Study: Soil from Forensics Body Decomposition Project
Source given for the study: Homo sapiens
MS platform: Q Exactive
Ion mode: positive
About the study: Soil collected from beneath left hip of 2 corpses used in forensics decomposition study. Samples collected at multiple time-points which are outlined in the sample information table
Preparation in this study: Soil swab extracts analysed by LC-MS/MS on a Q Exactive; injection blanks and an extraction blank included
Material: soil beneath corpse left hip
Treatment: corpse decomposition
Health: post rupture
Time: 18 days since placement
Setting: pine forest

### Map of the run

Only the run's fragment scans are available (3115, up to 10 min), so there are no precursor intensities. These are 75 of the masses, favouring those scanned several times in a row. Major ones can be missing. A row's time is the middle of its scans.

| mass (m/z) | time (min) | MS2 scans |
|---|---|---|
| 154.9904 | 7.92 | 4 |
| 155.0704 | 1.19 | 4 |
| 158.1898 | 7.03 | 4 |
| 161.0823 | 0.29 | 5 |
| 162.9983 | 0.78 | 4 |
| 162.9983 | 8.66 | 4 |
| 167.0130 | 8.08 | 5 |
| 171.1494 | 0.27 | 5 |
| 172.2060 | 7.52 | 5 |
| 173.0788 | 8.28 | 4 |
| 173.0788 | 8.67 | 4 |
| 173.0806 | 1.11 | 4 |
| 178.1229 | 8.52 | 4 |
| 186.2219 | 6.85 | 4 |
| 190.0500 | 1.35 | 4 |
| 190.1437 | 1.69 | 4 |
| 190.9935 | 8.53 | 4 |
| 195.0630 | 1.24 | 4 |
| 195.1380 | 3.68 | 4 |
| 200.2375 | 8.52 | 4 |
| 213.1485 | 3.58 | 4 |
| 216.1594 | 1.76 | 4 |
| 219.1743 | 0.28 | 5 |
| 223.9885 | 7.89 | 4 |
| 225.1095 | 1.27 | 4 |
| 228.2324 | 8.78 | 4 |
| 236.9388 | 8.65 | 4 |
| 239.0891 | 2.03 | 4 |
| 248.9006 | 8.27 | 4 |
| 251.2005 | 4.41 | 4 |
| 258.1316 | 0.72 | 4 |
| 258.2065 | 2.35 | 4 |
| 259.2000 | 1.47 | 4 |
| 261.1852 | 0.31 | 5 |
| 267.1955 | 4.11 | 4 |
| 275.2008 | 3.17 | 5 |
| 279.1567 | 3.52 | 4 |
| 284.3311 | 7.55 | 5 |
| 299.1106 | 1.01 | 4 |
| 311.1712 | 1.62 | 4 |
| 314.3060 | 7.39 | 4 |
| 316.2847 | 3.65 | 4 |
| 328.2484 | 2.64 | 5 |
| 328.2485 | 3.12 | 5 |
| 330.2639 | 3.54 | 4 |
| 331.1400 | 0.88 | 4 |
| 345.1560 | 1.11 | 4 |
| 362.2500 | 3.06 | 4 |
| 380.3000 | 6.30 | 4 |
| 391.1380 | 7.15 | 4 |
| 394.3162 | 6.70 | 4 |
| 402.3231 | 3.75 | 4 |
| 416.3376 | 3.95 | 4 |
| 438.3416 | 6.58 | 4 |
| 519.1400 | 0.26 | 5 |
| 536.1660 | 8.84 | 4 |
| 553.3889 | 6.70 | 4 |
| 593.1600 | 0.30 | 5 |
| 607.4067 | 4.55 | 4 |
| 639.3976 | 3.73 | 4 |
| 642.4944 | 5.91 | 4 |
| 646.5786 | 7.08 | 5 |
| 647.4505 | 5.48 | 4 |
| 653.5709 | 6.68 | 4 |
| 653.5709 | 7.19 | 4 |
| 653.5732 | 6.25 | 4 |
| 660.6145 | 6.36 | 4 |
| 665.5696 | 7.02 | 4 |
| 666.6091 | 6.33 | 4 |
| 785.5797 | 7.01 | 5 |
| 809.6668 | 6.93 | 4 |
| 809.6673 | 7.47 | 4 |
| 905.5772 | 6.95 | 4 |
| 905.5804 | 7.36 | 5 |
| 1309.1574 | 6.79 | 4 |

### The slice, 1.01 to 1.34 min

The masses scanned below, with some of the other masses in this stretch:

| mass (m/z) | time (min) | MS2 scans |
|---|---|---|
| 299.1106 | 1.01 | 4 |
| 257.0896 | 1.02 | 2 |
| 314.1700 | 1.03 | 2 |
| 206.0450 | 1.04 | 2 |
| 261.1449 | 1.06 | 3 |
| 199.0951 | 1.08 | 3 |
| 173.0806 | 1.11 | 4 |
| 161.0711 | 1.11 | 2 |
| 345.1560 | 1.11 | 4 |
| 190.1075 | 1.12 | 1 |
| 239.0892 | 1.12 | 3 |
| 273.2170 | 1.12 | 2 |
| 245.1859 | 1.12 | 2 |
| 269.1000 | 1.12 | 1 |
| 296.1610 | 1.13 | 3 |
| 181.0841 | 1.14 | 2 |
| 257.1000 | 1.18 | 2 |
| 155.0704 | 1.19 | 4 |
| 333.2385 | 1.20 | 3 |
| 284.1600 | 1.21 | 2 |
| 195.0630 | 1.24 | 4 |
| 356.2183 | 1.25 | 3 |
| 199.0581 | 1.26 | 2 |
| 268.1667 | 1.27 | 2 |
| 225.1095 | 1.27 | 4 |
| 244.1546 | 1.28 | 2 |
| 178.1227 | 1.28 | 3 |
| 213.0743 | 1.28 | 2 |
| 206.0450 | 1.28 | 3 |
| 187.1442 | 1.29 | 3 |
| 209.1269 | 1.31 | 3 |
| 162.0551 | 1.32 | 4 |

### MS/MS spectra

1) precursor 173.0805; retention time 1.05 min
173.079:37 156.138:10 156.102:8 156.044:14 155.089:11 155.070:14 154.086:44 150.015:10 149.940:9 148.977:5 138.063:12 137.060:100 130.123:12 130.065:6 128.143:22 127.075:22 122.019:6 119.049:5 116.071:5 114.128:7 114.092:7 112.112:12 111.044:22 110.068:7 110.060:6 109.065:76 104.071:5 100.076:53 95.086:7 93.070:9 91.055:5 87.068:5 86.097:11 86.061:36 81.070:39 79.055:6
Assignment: Neutral losses: H2O to 155.070, 2 H2O to 137.060, CH2O2 to 127.075, CH2O2 + H2O to 109.065. Low-mass fragments fit 130.065 C9H8N+, 127.075 C7H11O2+, 111.044 C6H7O2+, 110.060 C6H8NO+, 109.065 C7H9O+, 100.076 C5H10NO+, 95.086 C7H11+, 93.070 C7H9+, 81.070 C6H9+, 79.055 C6H7+. No confident formula. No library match.

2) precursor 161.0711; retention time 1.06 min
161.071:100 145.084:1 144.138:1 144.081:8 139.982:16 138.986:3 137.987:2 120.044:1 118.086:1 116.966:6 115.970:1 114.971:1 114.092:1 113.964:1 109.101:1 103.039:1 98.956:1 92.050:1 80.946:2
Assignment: No confident formula. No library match.

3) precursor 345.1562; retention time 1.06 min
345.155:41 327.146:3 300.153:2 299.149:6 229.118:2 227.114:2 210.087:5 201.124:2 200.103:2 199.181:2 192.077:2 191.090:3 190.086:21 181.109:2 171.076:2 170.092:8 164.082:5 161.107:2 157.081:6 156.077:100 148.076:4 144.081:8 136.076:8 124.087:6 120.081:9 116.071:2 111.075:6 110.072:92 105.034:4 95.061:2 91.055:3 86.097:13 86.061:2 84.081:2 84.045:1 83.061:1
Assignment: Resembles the [M+H]+ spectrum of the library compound (O=C(Cc1ccccc1)NC(Cc1cnc[nH]1)C(=O)O, m/z 274.1186); the precursor differs by +C3H5NO. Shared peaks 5, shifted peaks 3. Formula C17H20N4O4, [M+H]+. The formula is firmer than the structure.
Peak formulas, by exact mass: 83.061 C4H7N2+ | 91.055 C7H7+ | 95.061 C5H7N2+ | 110.072 C5H8N3+ | 156.077 C6H10N3O2+ loss of C11H11NO2 | 164.082 C8H10N3O+ loss of C9H11NO3 | 181.109 C8H13N4O+ loss of C9H8O3 | 227.114 C9H15N4O3+ loss of C8H6O | 327.146 C17H19N4O3+ loss of H2O | 345.155 C17H21N4O4+ (precursor)

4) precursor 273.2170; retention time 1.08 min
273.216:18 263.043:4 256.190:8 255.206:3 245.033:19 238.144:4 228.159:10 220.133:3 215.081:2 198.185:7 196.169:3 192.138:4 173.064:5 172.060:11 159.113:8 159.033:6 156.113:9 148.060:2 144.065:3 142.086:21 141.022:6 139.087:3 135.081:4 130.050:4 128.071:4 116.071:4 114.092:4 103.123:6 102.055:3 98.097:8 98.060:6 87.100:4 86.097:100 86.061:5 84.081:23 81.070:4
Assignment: Best ion formula, uncertain: C14H29N2O3+. Confidence 0.82.
Peak formulas, by exact mass: 84.081 C5H10N+ loss of C9H19NO3 | 86.061 C4H8NO+ loss of C10H21NO2 | 86.097 C5H12N+ loss of C9H17NO3 | 98.060 C5H8NO+ loss of C9H21NO2 | 98.097 C6H12N+ loss of C8H17NO3 | 103.123 C5H15N2+ loss of C9H14O3 | 130.050 C5H8NO3+ loss of C9H21N | 142.086 C7H12NO2+ loss of C7H17NO | 159.113 C7H15N2O2+ loss of C7H14O | 198.185 C12H24NO+ loss of C2H5NO2 | 228.159 C12H22NO3+ loss of C2H7N | 273.216 C14H29N2O3+ (precursor)

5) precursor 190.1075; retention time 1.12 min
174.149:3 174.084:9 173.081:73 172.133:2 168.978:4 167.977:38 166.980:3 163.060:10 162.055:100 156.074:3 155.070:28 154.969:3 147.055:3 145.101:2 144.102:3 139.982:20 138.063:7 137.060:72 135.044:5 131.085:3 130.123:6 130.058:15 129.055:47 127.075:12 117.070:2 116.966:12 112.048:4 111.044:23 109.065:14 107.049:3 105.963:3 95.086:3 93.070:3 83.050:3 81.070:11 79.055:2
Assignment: Ion C8H16NO4+, likely [M+NH4]+ of C8H12O4; structure open. Confidence 0.88.
Peak formulas, by exact mass: 81.070 C6H9+ loss of C2H7NO4 | 109.065 C7H9O+ | 111.044 C6H7O2+ | 127.075 C7H11O2+ loss of CH5NO2 | 129.055 C6H9O3+ loss of C2H7NO | 137.060 C8H9O2+ loss of 2 H2O + NH3 | 155.070 C8H11O3+ loss of H2O + NH3 | 173.081 C8H13O4+ loss of NH3

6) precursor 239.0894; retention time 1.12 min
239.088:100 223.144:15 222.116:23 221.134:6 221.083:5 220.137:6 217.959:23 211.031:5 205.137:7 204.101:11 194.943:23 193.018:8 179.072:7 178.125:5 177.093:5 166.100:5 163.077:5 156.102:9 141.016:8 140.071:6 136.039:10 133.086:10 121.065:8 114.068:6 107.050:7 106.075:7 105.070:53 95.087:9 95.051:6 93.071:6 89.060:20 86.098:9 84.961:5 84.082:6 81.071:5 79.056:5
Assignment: Low-mass fragments fit 89.060 C4H9O2+. No confident formula. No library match.

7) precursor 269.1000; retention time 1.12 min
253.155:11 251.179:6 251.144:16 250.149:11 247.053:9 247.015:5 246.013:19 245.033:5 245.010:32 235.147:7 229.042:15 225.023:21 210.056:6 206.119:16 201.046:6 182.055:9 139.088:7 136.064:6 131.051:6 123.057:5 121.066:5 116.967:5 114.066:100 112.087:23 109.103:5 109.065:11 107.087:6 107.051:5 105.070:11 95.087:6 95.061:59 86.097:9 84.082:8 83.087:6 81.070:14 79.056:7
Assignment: Low-mass fragments fit 114.066 C4H8N3O+, 112.087 C5H10N3+, 109.065 C7H9O+, 105.070 C8H9+, 95.061 C5H7N2+, 86.097 C5H12N+, 81.070 C6H9+. No confident formula. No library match.

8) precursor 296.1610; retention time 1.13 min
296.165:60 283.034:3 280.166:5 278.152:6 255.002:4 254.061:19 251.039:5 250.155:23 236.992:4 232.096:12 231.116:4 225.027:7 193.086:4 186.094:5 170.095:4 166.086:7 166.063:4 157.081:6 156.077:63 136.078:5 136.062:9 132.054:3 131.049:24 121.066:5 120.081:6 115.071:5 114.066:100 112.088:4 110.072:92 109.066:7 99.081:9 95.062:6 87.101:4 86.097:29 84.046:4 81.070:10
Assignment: Neutral losses: CH2O2 to 250.155. Ranked ion formulas (unconfirmed): C14H22N3O4+ 0.84. Top candidate: [M+H]+ of C14H21N3O4. If C14H22N3O4+: fragments: 250.155 C13H20N3O2+, 232.096 C13H14NO3+, 166.086 C9H12NO2+, 156.077 C6H10N3O2+, 131.049 C9H7O+, 120.081 C8H10N+, 114.066 C4H8N3O+, 110.072 C5H8N3+, 99.081 C6H11O+, 86.097 C5H12N+, 81.070 C6H9+. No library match.

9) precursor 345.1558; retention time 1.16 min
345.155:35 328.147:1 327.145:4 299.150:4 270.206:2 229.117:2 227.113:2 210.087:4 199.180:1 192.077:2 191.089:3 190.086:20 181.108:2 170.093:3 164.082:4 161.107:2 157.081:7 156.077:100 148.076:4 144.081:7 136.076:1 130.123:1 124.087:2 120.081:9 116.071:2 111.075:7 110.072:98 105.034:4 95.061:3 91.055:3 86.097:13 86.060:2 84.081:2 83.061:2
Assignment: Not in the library, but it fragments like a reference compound (O=C(Cc1ccccc1)NC(Cc1cnc[nH]1)C(=O)O) offset by +71.0371 = +C3H5NO. (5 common, 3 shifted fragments) Formula C17H20N4O4, [M+H]+. Treat the relationship as a lead only.
Peak formulas, by exact mass: 83.061 C4H7N2+ | 91.055 C7H7+ | 95.061 C5H7N2+ | 110.072 C5H8N3+ | 156.077 C6H10N3O2+ loss of C11H11NO2 | 164.082 C8H10N3O+ loss of C9H11NO3 | 181.108 C8H13N4O+ loss of C9H8O3 | 299.150 C16H19N4O2+ loss of CH2O2 | 327.145 C17H19N4O3+ loss of H2O | 345.155 C17H21N4O4+ (precursor)

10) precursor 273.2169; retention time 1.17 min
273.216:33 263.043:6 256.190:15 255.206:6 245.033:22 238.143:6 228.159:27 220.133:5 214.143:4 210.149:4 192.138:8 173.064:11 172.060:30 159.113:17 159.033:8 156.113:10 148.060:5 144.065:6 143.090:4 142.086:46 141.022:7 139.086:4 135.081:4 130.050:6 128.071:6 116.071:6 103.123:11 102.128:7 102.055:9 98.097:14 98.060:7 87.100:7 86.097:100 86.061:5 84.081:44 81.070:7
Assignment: Best ion formula, uncertain: C14H29N2O3+. Confidence 0.82.
Peak formulas, by exact mass: 81.070 C6H9+ loss of C8H20N2O3 | 84.081 C5H10N+ loss of C9H19NO3 | 86.061 C4H8NO+ loss of C10H21NO2 | 86.097 C5H12N+ loss of C9H17NO3 | 98.060 C5H8NO+ loss of C9H21NO2 | 98.097 C6H12N+ loss of C8H17NO3 | 102.055 C4H8NO2+ loss of C10H21NO | 102.128 C6H16N+ loss of C8H13NO3 | 103.123 C5H15N2+ loss of C9H14O3 | 116.071 C5H10NO2+ loss of C9H19NO | 128.071 C6H10NO2+ loss of C8H19NO | 130.050 C5H8NO3+ loss of C9H21N | 135.081 C9H11O+ | 139.086 C7H11N2O+ | 142.086 C7H12NO2+ loss of C7H17NO | 144.065 C6H10NO3+ loss of C8H19N | 159.113 C7H15N2O2+ loss of C7H14O | 192.138 C12H18NO+ | 228.159 C12H22NO3+ loss of C2H7N | 255.206 C14H27N2O2+ loss of H2O | 273.216 C14H29N2O3+ (precursor)

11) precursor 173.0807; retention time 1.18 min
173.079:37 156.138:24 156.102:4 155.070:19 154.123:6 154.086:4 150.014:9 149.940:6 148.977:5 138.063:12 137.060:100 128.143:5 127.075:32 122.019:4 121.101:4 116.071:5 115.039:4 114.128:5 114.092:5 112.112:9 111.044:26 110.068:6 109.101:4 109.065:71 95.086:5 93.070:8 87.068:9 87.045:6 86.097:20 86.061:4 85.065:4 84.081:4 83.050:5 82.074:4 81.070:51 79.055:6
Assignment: Elutes with scan 5, and the two masses fit one molecule, C8H12O4, as [M+NH4]+ there and [M+H]+ here. That would make the ion C8H13O4+.
Peak formulas, by exact mass: 79.055 C6H7+ loss of C2H6O4 | 81.070 C6H9+ loss of C2H4O4 | 83.050 C5H7O+ loss of C3H6O3 | 85.065 C5H9O+ loss of C3H4O3 | 87.045 C4H7O2+ loss of C4H6O2 | 93.070 C7H9+ loss of CH4O4 | 95.086 C7H11+ loss of CH2O4 | 109.065 C7H9O+ loss of CH2O2 + H2O | 111.044 C6H7O2+ loss of C2H6O2 | 115.039 C5H7O3+ loss of C3H6O | 127.075 C7H11O2+ loss of CH2O2 | 137.060 C8H9O2+ loss of 2 H2O | 155.070 C8H11O3+ loss of H2O | 173.079 C8H13O4+ (precursor)

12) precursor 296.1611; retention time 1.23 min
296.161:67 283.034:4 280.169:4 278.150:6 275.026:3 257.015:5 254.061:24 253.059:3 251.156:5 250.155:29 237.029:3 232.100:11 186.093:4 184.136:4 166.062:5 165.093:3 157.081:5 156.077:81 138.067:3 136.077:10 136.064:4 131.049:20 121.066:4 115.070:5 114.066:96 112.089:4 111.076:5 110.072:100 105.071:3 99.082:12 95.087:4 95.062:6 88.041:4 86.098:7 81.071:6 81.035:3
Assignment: Neutral losses: CH2O2 to 250.155. Ranked ion formulas (unconfirmed): C14H22N3O4+ 0.84. Top candidate: [M+H]+ of C14H21N3O4. If C14H22N3O4+: assigned ions: 278.150 C14H20N3O3+, 250.155 C13H20N3O2+, 166.062 C7H8N3O2+, 156.077 C6H10N3O2+, 131.049 C9H7O+, 114.066 C4H8N3O+, 110.072 C5H8N3+, 81.071 C6H9+. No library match.

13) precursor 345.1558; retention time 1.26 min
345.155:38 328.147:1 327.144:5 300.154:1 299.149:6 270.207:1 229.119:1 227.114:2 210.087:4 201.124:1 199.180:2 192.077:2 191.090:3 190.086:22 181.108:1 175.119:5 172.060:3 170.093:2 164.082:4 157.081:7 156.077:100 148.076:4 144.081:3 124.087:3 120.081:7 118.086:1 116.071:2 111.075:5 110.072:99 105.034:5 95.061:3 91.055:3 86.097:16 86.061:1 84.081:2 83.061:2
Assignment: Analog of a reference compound (O=C(Cc1ccccc1)NC(Cc1cnc[nH]1)C(=O)O); mass difference +71.0371, +C3H5NO. 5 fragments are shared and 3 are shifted. Likely C17H20N4O4, observed as [M+H]+. Treat the relationship as a lead only.
Peak formulas, by exact mass: 83.061 C4H7N2+ | 91.055 C7H7+ | 95.061 C5H7N2+ | 110.072 C5H8N3+ | 156.077 C6H10N3O2+ loss of C11H11NO2 | 164.082 C8H10N3O+ loss of C9H11NO3 | 181.108 C8H13N4O+ loss of C9H8O3 | 227.114 C9H15N4O3+ loss of C8H6O | 345.155 C17H21N4O4+ (precursor)

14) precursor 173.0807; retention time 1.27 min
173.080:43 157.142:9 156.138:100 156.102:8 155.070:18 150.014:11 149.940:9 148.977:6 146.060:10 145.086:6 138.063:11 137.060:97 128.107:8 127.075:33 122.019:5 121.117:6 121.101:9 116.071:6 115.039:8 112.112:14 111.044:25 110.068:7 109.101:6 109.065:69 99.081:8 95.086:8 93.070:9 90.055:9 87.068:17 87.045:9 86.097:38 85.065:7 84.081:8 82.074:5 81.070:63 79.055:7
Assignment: Appears at about the same time as scan 5, and together they fit one molecule, C8H12O4, as [M+NH4]+ there and [M+H]+ here. Without that clue: Neutral losses: H2O to 155.070, 2 H2O to 137.060, CH2O2 to 127.075, CH2O2 + H2O to 109.065. Low-mass fragments fit 145.086 C7H13O3+, 127.075 C7H11O2+, 116.071 C5H10NO2+, 115.039 C5H7O3+, 111.044 C6H7O2+, 109.065 C7H9O+, 99.081 C6H11O+, 95.086 C7H11+, 93.070 C7H9+, 87.045 C4H7O2+, 85.065 C5H9O+, 81.070 C6H9+, 79.055 C6H7+. No confident formula. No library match.

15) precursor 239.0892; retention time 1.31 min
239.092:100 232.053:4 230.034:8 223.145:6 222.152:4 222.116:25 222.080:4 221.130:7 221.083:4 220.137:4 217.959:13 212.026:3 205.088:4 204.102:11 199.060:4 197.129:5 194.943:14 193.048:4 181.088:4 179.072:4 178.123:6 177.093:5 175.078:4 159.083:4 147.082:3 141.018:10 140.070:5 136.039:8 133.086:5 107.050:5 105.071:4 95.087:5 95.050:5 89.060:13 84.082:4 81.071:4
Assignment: Neutral losses: C2H6O to 193.048. Low-mass fragments fit 95.050 C6H7O+, 89.060 C4H9O2+. No confident formula. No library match.

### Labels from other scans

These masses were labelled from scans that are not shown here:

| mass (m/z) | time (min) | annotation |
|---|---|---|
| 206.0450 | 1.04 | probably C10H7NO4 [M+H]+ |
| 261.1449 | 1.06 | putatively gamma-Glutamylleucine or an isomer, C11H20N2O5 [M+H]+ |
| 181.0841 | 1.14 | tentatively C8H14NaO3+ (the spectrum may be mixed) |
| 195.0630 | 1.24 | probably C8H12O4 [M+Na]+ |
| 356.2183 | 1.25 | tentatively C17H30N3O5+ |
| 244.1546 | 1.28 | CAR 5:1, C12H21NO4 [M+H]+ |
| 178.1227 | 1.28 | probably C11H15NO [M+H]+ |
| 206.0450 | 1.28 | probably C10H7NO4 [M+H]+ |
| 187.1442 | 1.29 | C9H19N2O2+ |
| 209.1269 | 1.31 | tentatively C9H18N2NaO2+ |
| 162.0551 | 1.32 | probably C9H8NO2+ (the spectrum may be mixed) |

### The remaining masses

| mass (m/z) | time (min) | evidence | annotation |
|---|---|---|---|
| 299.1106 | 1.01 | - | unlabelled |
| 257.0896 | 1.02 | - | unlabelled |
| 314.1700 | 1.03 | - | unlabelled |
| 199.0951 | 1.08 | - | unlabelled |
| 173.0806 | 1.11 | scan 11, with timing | probably [M+H]+ of the molecule that gives 190.1075 (C8H12O4) |
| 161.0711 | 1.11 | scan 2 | unlabelled |
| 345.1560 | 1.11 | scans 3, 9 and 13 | probably C17H20N4O4 [M+H]+ |
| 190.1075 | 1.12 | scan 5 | probably C8H12O4 [M+NH4]+ |
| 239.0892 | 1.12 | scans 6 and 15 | unlabelled |
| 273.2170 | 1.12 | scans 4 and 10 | tentatively C14H29N2O3+ |
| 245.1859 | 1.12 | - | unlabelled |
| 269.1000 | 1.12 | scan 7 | unlabelled |
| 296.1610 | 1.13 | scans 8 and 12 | unlabelled |
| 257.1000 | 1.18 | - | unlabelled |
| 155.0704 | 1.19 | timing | probably [M+H-H2O]+ of the molecule that gives 190.1075 (C8H12O4) |
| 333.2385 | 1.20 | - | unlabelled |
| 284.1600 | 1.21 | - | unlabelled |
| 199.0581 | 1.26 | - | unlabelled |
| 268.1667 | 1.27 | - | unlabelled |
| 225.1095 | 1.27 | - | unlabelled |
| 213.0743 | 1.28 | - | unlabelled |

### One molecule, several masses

- At 1.12 min, 3 masses probably come from one molecule, C8H12O4: 190.1075 [M+NH4]+, 173.0806 [M+H]+ and 155.0704 [M+H-H2O]+.